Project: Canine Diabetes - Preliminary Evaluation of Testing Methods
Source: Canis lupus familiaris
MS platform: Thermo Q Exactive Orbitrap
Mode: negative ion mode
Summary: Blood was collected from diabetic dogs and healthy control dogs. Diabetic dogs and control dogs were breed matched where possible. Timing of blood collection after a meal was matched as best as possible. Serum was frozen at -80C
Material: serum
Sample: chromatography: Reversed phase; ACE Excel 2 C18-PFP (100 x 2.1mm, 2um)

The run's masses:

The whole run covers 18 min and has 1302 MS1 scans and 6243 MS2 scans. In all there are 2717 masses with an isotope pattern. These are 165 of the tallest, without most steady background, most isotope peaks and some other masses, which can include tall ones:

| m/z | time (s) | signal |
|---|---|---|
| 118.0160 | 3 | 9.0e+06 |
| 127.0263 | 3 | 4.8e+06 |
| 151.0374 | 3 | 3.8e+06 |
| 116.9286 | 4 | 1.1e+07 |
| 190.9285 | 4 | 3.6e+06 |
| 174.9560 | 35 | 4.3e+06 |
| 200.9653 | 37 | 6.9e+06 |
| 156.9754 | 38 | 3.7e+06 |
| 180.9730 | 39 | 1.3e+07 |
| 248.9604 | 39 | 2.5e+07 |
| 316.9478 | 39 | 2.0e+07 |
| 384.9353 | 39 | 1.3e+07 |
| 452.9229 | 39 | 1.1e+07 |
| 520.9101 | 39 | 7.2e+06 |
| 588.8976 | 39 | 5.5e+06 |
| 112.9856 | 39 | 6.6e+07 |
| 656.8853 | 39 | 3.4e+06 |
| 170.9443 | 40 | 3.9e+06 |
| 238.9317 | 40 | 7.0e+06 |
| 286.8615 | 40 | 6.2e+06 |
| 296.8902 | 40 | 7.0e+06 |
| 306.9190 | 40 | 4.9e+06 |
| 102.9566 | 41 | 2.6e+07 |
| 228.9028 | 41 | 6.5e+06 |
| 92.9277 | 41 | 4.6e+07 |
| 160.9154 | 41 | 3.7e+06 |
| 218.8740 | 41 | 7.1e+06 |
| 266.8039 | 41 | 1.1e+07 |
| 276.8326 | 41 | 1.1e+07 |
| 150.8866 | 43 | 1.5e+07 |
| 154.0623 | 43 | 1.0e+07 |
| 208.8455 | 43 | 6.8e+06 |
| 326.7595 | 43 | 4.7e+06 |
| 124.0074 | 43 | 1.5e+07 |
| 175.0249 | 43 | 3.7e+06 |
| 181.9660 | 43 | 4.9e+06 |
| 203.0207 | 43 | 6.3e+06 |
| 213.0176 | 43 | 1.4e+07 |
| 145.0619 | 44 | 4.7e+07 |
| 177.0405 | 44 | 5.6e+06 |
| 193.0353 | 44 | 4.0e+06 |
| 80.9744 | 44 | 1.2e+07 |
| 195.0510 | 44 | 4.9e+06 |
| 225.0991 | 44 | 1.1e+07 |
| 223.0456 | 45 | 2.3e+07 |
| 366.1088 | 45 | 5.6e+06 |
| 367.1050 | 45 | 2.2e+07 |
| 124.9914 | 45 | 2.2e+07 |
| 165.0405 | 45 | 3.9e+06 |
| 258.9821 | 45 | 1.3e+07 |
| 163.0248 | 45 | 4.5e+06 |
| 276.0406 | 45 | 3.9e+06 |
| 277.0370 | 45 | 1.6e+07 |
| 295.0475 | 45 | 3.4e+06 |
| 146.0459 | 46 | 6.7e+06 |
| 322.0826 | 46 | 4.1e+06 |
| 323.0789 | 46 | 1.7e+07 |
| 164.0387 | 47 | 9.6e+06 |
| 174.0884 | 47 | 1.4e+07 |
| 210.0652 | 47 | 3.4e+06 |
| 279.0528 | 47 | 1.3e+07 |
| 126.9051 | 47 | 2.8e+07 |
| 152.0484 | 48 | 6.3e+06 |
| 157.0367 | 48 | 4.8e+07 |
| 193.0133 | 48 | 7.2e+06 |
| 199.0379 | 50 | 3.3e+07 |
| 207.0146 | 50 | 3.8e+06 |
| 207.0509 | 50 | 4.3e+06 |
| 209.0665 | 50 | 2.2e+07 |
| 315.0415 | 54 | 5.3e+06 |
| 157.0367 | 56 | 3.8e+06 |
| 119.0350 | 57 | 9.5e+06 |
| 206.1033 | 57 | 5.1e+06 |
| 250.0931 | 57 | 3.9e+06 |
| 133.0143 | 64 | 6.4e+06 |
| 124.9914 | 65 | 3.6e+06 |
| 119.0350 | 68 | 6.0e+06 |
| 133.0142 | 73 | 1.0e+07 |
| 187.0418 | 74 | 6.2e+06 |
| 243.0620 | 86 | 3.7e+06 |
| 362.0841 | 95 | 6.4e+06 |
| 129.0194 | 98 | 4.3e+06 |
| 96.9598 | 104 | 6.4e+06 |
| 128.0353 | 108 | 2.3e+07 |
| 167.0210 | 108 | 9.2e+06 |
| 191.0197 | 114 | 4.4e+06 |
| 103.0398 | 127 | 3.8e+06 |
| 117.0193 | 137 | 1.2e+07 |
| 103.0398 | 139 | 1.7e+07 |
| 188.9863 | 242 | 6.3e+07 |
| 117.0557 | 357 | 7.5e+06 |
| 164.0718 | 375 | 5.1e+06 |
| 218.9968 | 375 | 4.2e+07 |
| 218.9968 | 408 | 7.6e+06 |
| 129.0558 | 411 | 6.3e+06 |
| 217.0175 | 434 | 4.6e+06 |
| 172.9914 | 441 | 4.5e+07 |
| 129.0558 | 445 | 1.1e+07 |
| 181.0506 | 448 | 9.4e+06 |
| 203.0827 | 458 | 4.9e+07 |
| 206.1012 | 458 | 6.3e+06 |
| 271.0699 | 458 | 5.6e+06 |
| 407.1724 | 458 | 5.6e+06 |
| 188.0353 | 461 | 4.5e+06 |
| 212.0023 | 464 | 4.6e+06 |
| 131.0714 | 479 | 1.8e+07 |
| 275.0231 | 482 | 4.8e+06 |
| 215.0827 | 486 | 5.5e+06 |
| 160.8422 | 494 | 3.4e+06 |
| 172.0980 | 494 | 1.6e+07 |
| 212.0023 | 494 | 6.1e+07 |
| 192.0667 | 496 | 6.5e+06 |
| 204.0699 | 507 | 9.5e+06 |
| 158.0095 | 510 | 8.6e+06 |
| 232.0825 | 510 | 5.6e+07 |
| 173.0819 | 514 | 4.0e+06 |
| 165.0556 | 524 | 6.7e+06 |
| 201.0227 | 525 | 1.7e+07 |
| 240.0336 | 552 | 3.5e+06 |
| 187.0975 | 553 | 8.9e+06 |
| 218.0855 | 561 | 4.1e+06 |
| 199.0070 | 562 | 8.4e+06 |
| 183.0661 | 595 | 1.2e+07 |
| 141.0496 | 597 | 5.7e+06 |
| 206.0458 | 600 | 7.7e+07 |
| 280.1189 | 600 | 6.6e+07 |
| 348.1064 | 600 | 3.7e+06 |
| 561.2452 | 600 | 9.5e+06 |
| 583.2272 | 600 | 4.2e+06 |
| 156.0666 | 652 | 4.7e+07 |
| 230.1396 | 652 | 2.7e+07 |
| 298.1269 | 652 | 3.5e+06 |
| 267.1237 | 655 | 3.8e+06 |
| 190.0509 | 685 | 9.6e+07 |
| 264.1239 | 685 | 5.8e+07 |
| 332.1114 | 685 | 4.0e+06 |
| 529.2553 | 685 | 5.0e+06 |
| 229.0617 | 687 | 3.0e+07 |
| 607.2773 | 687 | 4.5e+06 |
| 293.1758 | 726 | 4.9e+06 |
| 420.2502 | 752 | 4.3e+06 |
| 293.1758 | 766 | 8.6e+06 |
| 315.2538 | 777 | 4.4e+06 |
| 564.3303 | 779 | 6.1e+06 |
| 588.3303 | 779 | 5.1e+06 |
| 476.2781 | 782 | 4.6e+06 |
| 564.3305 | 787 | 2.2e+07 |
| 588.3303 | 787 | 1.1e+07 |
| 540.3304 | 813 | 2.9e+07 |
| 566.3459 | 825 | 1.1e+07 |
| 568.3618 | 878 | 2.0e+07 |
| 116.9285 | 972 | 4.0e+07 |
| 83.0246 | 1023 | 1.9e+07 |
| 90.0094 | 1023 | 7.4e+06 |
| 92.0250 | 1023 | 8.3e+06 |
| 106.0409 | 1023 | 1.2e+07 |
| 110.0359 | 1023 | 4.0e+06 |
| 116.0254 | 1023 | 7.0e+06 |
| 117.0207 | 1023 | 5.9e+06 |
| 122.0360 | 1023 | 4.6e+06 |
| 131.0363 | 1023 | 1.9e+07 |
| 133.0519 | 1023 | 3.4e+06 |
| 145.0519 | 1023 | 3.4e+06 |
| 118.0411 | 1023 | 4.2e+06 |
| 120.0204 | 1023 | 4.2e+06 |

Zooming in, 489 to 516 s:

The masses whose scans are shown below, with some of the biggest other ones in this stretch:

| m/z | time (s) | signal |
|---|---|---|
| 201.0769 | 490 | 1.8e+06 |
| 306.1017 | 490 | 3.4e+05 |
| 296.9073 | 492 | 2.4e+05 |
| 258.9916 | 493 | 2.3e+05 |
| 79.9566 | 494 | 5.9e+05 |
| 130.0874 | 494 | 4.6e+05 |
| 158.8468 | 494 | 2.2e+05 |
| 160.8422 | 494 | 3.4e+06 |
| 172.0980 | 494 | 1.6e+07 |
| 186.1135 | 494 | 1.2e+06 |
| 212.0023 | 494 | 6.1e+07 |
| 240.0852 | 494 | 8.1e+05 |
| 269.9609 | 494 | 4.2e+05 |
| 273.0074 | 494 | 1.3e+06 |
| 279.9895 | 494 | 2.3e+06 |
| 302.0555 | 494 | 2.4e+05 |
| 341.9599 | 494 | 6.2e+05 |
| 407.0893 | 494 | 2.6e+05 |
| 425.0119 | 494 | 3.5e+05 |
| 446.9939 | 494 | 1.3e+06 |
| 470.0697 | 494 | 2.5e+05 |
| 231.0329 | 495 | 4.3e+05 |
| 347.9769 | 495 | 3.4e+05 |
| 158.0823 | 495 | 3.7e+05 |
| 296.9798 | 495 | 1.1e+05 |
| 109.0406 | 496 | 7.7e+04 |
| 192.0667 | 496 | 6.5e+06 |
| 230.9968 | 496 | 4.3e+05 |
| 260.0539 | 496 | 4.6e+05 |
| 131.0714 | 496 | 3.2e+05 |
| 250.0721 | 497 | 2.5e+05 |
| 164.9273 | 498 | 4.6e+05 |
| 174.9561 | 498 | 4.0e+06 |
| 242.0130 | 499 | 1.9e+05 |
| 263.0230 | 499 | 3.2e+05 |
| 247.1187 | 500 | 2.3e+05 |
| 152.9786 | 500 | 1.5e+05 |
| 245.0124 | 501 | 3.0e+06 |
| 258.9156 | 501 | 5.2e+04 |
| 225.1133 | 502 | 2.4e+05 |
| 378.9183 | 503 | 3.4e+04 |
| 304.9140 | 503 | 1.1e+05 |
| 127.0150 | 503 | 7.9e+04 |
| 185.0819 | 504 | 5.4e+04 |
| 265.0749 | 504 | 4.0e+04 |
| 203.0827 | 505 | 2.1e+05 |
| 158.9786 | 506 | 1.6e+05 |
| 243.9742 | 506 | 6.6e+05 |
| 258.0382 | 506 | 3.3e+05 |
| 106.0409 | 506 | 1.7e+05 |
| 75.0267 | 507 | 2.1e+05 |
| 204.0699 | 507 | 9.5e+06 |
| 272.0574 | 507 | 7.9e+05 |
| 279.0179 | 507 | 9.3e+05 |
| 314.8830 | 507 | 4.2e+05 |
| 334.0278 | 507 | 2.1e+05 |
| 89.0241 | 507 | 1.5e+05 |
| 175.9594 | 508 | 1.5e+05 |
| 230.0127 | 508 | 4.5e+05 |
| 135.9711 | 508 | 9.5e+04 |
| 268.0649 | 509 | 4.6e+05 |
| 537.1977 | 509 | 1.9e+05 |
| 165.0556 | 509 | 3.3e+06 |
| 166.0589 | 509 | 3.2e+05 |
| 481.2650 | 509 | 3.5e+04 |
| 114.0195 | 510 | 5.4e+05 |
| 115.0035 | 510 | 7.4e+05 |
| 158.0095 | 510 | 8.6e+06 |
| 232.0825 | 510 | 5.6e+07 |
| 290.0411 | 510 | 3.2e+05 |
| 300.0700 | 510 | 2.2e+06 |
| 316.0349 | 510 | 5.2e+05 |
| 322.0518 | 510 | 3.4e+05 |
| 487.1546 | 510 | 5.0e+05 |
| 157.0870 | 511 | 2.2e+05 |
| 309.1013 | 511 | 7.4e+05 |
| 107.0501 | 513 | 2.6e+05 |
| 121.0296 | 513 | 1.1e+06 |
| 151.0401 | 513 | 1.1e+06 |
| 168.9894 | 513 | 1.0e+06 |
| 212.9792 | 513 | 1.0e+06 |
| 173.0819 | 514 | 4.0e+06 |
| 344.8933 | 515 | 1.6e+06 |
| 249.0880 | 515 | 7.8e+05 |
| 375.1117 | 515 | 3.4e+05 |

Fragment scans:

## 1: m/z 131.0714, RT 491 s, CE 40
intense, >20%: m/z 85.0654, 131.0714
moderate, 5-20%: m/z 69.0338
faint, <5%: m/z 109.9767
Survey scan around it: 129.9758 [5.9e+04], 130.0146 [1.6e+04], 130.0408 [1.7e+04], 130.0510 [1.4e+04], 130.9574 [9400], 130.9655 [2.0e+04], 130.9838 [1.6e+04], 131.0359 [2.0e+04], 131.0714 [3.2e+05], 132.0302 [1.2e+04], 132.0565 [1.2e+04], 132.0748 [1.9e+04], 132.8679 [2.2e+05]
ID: The ion is C6H11O3-. Confidence 1.00.
Annotated peaks: 131.0714 C6H11O3- precursor; 85.0654 C5H9O- (CH2O2 lost); 69.0338 C4H5O- (C2H6O2 lost)

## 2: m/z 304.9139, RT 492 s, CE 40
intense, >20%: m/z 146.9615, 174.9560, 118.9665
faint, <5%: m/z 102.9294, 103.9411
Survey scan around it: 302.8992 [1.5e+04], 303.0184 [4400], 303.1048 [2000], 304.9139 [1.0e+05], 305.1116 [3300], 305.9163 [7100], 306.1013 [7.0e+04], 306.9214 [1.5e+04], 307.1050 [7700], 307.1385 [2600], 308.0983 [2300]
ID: Likely inorganic or metal-containing ion. Confidence 0.80.

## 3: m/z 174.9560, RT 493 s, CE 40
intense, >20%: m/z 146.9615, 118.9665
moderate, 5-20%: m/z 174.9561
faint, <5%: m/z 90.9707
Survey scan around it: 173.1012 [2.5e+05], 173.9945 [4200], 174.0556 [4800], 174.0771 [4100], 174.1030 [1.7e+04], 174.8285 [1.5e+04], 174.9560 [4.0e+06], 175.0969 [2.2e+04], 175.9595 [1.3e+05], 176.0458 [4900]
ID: Reads as calcium adduct ion (CaC3H3O6-). Confidence 0.89.

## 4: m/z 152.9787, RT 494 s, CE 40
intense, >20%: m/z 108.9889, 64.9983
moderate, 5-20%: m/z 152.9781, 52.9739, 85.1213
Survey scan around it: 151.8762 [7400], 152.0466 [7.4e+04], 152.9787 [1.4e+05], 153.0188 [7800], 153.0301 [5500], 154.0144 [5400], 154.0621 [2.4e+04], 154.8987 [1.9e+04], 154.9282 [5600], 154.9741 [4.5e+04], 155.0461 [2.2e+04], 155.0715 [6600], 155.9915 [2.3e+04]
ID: Likely inorganic or metal-containing ion. This scan alone may not settle the call. Confidence 0.75.

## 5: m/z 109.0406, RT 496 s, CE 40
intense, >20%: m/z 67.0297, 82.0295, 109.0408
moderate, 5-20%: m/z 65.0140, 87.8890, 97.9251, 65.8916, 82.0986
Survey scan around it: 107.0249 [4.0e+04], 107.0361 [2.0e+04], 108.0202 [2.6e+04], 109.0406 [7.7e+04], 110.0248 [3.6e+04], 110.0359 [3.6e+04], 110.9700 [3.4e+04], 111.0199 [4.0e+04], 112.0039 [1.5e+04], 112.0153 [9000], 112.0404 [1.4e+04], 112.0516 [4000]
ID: C5H5N2O-; most likely C5H6N2O as [M-H]-. No structure assigned. This scan alone may not settle the call. Confidence 0.92.
Annotated peaks: 109.0408 C5H5N2O- precursor; 82.0295 C4H4NO- (HCN lost); 67.0297 C3H3N2- (C2H2O lost); 65.0140 C3HN2- (C2H4O lost)
Structure candidates for C5H6N2O [M-H]-, most likely first: N-[(Z)-2-cyanoethenyl]acetamide, CC(=O)NC=CC#N (0.39); N-(1-cyanoethenyl)acetamide, C=C(C#N)NC(C)=O (0.07); something else (0.54)

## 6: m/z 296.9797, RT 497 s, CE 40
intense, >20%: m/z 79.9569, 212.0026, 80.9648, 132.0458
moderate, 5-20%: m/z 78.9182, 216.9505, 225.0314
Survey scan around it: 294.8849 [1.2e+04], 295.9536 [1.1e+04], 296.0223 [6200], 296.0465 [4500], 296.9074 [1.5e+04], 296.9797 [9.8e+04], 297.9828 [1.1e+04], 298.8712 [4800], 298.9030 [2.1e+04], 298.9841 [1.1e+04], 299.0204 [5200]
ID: Likely inorganic or metal-containing ion. Confidence 0.80.

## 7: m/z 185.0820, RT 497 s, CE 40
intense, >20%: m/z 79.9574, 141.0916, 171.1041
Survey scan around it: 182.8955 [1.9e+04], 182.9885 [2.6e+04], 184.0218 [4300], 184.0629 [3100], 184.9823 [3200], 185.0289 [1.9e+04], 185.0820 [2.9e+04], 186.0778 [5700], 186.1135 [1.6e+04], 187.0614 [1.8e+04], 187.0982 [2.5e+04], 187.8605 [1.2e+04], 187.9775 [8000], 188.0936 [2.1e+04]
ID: Best ion formula, uncertain: C9H13O4-.

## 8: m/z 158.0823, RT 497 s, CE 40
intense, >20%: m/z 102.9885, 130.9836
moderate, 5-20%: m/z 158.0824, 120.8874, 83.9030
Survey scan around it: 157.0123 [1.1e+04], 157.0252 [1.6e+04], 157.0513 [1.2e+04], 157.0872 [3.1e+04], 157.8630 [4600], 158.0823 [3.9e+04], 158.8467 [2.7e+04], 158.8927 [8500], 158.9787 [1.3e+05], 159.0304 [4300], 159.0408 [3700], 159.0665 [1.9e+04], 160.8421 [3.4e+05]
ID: Best ion formula, uncertain: C7H12NO3-. Some main peaks are unassigned, so the spectrum may be mixed.

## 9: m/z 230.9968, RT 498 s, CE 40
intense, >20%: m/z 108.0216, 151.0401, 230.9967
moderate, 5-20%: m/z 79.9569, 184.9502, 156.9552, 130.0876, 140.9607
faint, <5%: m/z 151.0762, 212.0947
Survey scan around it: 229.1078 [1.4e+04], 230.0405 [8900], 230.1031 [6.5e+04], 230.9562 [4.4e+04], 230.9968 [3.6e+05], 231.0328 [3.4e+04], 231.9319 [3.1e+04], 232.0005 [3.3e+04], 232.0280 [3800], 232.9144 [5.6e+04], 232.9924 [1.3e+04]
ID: C8H7O6S-; most likely C8H8O6S as [M-H]-. No structure assigned. Confidence 0.99. Likely class: Organic sulfuric acids and derivatives.
Annotated peaks: 230.9967 C8H7O6S- precursor; 151.0401 C8H7O3- (SO3 lost); 108.0216 C6H4O2-•

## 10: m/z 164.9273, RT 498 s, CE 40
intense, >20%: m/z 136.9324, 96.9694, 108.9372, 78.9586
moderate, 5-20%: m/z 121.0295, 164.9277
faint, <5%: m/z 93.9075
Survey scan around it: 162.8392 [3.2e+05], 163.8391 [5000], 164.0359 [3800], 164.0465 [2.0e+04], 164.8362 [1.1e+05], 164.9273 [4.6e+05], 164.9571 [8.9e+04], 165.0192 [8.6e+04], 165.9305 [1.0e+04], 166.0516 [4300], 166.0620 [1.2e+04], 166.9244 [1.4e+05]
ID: Likely inorganic or metal-containing ion. Confidence 0.80.

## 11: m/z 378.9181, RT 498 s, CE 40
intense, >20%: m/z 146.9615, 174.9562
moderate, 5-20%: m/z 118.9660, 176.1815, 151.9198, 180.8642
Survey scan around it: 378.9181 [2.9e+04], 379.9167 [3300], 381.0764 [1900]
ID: Likely inorganic or metal-containing ion. Confidence 0.80.

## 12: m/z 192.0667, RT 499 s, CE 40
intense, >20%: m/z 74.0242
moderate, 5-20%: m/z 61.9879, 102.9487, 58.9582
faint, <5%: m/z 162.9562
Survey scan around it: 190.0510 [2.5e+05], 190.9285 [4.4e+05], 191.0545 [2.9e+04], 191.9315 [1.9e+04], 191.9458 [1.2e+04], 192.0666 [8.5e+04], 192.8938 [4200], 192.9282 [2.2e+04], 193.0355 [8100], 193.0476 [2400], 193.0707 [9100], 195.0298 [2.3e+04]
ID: The ion is C10H10NO3-. Confidence 1.00.
Annotated peaks: 74.0242 C2H4NO2-

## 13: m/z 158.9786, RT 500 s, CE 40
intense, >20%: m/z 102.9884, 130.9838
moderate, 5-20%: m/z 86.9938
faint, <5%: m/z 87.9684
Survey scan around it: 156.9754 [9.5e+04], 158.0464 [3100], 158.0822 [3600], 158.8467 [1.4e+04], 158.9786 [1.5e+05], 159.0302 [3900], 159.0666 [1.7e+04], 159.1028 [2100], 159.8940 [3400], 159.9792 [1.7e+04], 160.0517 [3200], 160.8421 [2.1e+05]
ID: Reads as magnesium adduct ion (MgC3H3O6-). Confidence 0.86.

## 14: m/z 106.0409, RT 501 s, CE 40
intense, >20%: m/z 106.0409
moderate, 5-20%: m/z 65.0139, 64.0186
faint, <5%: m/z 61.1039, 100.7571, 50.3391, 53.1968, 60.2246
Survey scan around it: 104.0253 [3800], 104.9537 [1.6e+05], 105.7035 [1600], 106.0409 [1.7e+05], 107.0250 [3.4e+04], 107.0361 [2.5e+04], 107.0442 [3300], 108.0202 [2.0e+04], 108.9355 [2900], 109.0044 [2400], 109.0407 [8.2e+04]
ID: C5H4N3-; most likely C5H5N3 as [M-H]-. No structure assigned.

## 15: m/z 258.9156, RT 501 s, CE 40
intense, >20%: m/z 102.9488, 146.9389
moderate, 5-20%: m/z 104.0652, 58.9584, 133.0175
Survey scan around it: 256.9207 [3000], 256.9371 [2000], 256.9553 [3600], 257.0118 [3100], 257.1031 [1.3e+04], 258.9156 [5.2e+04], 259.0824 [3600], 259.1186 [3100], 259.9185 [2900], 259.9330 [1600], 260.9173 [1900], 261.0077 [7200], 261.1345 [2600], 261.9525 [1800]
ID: Likely inorganic or metal-containing ion. Confidence 0.80.

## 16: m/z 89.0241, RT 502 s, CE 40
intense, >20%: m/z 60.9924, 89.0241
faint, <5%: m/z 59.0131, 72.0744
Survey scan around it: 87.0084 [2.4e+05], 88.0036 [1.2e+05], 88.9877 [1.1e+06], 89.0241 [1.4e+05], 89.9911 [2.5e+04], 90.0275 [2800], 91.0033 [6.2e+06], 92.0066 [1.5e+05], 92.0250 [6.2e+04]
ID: C3H5O3-; most likely C3H6O3 as [M-H]-. No structure assigned. This scan alone may not settle the call. Confidence 0.90. The spectrum may be mixed.
Annotated peaks: 89.0241 C3H5O3- precursor; 60.9924 CHO3- (C2H4 lost)
Structure candidates for C3H6O3 [M-H]-, most likely first: Lactic acid, CC(O)C(=O)O (0.32); Dihydroxyacetone, O=C(CO)CO (0.13); oxetane-2,2-diol, OC1(O)CCO1 (0.08); 3-hydroxypropionic acid, O=C(O)CCO (0.06); prop-2-ene-1,1,1-triol, C=CC(O)(O)O (0.05); something else (0.36)

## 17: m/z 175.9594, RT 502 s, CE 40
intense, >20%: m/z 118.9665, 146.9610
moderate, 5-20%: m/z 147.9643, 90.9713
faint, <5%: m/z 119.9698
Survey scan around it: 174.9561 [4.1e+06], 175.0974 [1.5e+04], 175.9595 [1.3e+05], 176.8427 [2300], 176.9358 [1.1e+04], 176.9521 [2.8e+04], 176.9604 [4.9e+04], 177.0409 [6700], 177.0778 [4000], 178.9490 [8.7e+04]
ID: Likely inorganic or metal-containing ion. Confidence 0.80.

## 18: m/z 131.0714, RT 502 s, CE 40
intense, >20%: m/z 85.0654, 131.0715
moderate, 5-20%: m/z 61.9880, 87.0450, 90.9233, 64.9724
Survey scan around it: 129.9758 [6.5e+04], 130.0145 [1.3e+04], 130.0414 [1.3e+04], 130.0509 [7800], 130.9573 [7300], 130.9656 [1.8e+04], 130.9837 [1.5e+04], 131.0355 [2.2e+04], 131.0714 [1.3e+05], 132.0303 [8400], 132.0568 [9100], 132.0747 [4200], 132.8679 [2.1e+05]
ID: The ion is C6H11O3-. Confidence 1.00.
Annotated peaks: 131.0715 C6H11O3- precursor; 87.0450 C4H7O2- (C2H4O lost); 85.0654 C5H9O- (CH2O2 lost)

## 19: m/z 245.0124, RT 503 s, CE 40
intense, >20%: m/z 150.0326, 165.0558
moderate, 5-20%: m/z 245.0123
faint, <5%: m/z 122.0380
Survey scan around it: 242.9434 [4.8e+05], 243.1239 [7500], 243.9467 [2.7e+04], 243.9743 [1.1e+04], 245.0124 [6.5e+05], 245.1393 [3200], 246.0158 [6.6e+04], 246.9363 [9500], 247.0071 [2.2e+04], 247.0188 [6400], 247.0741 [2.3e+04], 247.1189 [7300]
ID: C9H9O6S-; most likely C9H10O6S as [M-H]-. No structure assigned. Confidence 0.98.
Annotated peaks: 245.0123 C9H9O6S- precursor; 165.0558 C9H9O3- (SO3 lost); 150.0326 C8H6O3-•
Structure candidates for C9H10O6S [M-H]-, most likely first: COc1cc(C(C)=O)ccc1OS(=O)(=O)O (in silico) (0.13); Paeonol sulfate, COc1ccc(C(C)=O)c(OS(=O)(=O)O)c1 (0.05); something else (0.82)

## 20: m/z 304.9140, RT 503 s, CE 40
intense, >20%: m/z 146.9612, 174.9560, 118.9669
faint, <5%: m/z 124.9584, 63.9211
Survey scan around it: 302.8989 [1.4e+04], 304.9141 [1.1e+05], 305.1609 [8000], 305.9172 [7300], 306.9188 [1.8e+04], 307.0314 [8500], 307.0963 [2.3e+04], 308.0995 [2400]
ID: Likely inorganic or metal-containing ion. Confidence 0.80.

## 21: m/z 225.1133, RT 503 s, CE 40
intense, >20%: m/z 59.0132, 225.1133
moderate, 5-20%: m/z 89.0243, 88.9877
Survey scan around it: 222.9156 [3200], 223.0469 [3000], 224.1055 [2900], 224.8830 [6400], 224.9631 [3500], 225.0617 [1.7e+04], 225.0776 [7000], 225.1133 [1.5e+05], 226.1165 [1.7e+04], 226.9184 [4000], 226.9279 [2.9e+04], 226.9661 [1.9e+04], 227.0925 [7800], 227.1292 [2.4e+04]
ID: C12H17O4-; most likely C12H18O4 as [M-H]-. No structure assigned. Confidence 0.88.
Annotated peaks: 225.1133 C12H17O4- precursor; 89.0243 C3H5O3-; 88.9877 C2HO4-; 59.0132 C2H3O2-
Structure candidates for C12H18O4 [M-H]-, most likely first: 12-hydroxyjasmonic acid, O=C(O)CC1CCC(=O)C1CC=CCCO (0.14); 4'-hydroxyjasmonic acid, CC(O)C=CCC1C(=O)CCC1CC(=O)O (0.04); something else (0.82)

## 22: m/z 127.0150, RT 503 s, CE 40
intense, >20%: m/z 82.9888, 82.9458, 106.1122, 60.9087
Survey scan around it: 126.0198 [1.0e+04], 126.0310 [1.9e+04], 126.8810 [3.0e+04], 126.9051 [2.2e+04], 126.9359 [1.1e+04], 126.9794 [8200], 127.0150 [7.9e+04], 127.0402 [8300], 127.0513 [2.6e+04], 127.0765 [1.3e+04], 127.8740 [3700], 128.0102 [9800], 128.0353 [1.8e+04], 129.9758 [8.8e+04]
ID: Best ion formula, uncertain: C4H3N2O3-. The spectrum may be mixed.

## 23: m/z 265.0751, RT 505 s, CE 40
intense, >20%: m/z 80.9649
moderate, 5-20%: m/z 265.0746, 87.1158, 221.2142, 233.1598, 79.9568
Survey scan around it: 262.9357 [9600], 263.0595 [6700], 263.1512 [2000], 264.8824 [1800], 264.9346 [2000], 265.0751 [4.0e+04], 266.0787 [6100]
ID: Formula candidates: C10H17O6S- 0.24.

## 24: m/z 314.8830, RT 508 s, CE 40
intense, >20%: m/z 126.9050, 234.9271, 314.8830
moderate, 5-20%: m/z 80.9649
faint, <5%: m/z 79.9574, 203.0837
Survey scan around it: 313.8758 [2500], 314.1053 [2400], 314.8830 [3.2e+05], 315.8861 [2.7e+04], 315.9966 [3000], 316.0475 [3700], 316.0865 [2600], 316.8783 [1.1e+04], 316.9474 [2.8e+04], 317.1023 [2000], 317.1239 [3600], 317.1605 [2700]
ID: Likely inorganic or metal-containing ion. Confidence 0.80.

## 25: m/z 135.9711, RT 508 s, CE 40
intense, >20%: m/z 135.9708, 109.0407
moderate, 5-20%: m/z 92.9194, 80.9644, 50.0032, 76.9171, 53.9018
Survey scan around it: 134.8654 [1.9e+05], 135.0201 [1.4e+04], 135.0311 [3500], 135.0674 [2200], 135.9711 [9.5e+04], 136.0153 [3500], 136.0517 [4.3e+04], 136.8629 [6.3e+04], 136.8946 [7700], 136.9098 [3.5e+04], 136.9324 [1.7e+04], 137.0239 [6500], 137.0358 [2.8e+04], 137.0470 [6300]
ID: Best ion formula, uncertain: C2H2NO4S-. This scan alone may not settle the call.

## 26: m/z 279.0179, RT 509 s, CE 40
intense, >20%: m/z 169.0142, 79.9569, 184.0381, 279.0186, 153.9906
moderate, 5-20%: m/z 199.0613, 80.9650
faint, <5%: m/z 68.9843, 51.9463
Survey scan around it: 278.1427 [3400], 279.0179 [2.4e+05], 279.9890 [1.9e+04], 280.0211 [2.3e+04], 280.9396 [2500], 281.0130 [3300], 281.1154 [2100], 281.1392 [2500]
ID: C9H11O8S-; most likely C9H12O8S as [M-H]-. No structure assigned. Confidence 0.99. Likely class: Organic sulfuric acids and derivatives.
Annotated peaks: 279.0186 C9H11O8S- precursor; 199.0613 C9H11O5- (SO3 lost); 184.0381 C8H8O5-•; 169.0142 C7H5O5-; 80.9650 HO3S-

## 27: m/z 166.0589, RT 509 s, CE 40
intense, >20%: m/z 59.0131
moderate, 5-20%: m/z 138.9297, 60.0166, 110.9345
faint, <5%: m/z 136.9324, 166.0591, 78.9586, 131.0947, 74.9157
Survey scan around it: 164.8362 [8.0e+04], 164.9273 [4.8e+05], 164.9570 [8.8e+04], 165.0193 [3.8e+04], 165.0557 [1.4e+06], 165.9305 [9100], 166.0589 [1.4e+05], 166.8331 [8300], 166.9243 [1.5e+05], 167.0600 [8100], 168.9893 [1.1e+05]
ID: The ion is C9H9O3-. What was isolated is the M+1 isotope of that ion. Confidence 0.95.

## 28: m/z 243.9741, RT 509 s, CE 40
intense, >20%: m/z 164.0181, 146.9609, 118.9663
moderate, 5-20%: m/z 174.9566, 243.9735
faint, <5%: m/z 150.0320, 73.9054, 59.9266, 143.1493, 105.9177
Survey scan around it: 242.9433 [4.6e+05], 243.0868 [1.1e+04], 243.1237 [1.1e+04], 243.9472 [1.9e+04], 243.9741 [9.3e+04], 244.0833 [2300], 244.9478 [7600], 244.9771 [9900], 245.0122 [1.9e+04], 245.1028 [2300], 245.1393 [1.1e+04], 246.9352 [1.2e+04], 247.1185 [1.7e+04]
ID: C8H6NO4S2-; most likely C8H7NO4S2 as [M-H]-. No structure assigned. Confidence 0.97. Likely class: Organic sulfuric acids and derivatives.
Annotated peaks: 243.9735 C8H6NO4S2- precursor; 164.0181 C8H6NOS- (SO3 lost)

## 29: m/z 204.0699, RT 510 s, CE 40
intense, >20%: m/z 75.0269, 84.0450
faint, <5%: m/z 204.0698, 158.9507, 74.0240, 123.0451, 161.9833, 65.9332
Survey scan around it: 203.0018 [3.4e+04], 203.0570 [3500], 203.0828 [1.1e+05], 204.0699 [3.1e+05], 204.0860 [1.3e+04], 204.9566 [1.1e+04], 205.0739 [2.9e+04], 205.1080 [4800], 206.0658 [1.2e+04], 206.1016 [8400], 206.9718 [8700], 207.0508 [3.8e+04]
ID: The ion is C8H14NO3S-. Confidence 1.00. Likely class: Carboxylic acids and derivatives.
Annotated peaks: 204.0698 C8H14NO3S- precursor; 84.0450 C4H6NO-; 75.0269 C3H7S-

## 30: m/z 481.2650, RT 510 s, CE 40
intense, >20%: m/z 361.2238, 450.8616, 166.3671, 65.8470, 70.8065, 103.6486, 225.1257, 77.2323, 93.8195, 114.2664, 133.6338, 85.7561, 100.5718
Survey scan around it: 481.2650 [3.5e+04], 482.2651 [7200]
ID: Best ion formula, uncertain: C22H41O11-. Some main peaks are unassigned, so the spectrum may be mixed.

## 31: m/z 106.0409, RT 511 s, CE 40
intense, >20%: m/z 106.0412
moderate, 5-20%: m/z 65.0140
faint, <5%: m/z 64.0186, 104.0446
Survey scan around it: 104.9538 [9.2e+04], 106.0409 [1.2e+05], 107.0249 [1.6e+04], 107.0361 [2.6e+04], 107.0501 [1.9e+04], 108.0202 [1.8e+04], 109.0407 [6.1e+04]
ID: C5H4N3-; most likely C5H5N3 as [M-H]-. No structure assigned. Confidence 0.95.
Annotated peaks: 106.0412 C5H4N3- precursor; 65.0140 C3HN2- (C2H3N lost); 64.0186 C4H2N- (CH2N2 lost)

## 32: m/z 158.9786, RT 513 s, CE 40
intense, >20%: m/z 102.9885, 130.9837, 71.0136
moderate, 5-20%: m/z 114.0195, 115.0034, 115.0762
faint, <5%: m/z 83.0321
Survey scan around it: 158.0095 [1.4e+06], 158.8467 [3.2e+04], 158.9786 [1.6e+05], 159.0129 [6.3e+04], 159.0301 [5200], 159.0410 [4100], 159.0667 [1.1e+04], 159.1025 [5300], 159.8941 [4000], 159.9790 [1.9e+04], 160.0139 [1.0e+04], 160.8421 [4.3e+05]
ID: Reads as magnesium adduct ion (MgC3H3O6-). This scan alone may not settle the call. Confidence 0.84.

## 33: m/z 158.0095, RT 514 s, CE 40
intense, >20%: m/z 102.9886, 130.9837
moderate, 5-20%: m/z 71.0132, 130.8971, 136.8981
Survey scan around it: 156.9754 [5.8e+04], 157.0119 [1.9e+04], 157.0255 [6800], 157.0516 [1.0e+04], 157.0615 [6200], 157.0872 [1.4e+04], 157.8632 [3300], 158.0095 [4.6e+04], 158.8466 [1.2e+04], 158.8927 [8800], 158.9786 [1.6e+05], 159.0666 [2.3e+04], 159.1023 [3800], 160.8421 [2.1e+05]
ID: The ion is C5H4NO5-. This scan alone may not settle the call. Some main peaks are unassigned, so the spectrum may be mixed.

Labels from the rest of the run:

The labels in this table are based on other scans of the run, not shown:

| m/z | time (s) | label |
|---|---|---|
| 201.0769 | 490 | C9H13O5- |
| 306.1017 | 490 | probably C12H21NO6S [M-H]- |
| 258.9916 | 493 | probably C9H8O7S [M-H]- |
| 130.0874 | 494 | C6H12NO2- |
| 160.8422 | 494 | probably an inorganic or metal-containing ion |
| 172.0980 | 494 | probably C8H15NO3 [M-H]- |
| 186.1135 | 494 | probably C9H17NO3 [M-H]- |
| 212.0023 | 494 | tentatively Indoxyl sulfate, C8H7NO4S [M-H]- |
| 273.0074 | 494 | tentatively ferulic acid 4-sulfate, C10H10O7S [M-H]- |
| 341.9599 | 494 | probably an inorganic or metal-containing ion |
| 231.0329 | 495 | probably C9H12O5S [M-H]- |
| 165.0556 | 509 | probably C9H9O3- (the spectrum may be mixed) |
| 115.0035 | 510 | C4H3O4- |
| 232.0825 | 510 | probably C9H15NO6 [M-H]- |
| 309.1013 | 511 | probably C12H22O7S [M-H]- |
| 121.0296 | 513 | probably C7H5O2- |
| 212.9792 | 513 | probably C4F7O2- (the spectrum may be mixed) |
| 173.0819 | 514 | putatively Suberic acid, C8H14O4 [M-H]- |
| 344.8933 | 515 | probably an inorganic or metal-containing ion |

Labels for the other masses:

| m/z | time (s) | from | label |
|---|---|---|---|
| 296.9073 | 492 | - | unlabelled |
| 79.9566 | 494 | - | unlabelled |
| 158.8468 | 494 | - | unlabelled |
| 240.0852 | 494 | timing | probably [M-H+HCOONa]- of the molecule that gives 172.0980 (C8H15NO3) |
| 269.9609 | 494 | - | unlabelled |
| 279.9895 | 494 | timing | probably [M-H+HCOONa]- of the molecule that gives 212.0023 (tentatively Indoxyl sulfate) |
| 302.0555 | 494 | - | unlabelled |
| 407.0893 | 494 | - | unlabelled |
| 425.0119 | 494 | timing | probably [2M-H]- of the molecule that gives 212.0023 (tentatively Indoxyl sulfate) |
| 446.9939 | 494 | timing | probably [2M+Na-2H]- of the molecule that gives 212.0023 (tentatively Indoxyl sulfate) |
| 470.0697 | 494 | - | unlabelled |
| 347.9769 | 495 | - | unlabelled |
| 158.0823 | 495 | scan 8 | tentatively C7H12NO3- (the spectrum may be mixed) |
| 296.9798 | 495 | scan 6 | probably an inorganic or metal-containing ion |
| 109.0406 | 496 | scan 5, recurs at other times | probably C5H6N2O [M-H]- (perhaps background, or a peak's tail) |
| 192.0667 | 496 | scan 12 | C10H10NO3- |
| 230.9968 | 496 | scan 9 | probably C8H8O6S [M-H]- |
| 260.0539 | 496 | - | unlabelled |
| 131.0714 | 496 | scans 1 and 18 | C6H11O3- |
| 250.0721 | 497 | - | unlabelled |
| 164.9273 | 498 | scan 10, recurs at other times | probably an inorganic or metal-containing ion (perhaps background, or a peak's tail) |
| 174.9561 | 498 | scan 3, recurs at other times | probably a calcium adduct ion (perhaps background, or a peak's tail) |
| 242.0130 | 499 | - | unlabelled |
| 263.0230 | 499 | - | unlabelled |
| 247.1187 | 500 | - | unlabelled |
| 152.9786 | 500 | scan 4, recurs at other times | probably an inorganic or metal-containing ion (perhaps background, or a peak's tail) |
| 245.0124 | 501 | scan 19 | probably C9H10O6S [M-H]- |
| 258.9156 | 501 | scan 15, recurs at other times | probably an inorganic or metal-containing ion (perhaps background, or a peak's tail) |
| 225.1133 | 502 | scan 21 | probably C12H18O4 [M-H]- |
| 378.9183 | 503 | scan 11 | probably an inorganic or metal-containing ion |
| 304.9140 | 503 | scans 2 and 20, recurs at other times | probably an inorganic or metal-containing ion (perhaps background, or a peak's tail) |
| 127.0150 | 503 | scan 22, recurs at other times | tentatively C4H3N2O3- (the spectrum may be mixed) (perhaps background, or a peak's tail) |
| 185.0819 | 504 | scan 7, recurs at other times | tentatively C9H13O4- (perhaps background, or a peak's tail) |
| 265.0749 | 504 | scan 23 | unlabelled |
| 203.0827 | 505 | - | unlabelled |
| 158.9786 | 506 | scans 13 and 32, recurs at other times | probably a magnesium adduct ion (perhaps background, or a peak's tail) |
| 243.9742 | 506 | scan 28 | probably C8H7NO4S2 [M-H]- |
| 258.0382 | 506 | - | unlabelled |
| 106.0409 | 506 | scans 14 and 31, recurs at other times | probably C5H5N3 [M-H]- (perhaps background, or a peak's tail) |
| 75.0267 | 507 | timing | probably an in-source fragment of the molecule that gives 204.0699 (C8H14NO3S-) |
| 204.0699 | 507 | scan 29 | C8H14NO3S- |
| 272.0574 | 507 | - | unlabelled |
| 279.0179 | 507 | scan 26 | probably C9H12O8S [M-H]- |
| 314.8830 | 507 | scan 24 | probably an inorganic or metal-containing ion |
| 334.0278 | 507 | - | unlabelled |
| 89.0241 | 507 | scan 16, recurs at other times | probably C3H6O3 [M-H]- (the spectrum may be mixed) (perhaps background, or a peak's tail) |
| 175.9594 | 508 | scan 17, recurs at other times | probably an inorganic or metal-containing ion (perhaps background, or a peak's tail) |
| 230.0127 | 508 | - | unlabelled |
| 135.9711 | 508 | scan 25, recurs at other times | tentatively C2H2NO4S- (perhaps background, or a peak's tail) |
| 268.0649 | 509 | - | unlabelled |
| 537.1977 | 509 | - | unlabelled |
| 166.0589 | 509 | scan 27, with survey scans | probably an isotope peak of 165.0556 |
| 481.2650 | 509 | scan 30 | tentatively C22H41O11- (the spectrum may be mixed) |
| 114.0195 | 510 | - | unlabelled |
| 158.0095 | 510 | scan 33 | probably C5H4NO5- (the spectrum may be mixed) |
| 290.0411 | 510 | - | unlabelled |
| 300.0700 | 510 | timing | probably [M-H+HCOONa]- of the molecule that gives 232.0825 (C9H15NO6) |
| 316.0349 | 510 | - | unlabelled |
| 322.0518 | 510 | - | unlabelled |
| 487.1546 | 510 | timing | probably [2M+Na-2H]- of the molecule that gives 232.0825 (C9H15NO6) |
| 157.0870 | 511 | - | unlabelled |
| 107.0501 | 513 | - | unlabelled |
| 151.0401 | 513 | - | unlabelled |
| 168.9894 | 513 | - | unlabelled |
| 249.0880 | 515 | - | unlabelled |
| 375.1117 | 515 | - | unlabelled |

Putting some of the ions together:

- At 494 s, 4 masses probably come from one molecule, tentatively Indoxyl sulfate (C8H7NO4S): 212.0023 [M-H]-, 279.9895 [M-H+HCOONa]-, 425.0119 [2M-H]- and 446.9939 [2M+Na-2H]-.
- At 494 s, 2 masses probably come from one molecule, C8H15NO3: 172.0980 [M-H]- and 240.0852 [M-H+HCOONa]-.
- At 510 s, 3 masses probably come from one molecule, C9H15NO6: 232.0825 [M-H]-, 300.0700 [M-H+HCOONa]- and 487.1546 [2M+Na-2H]-.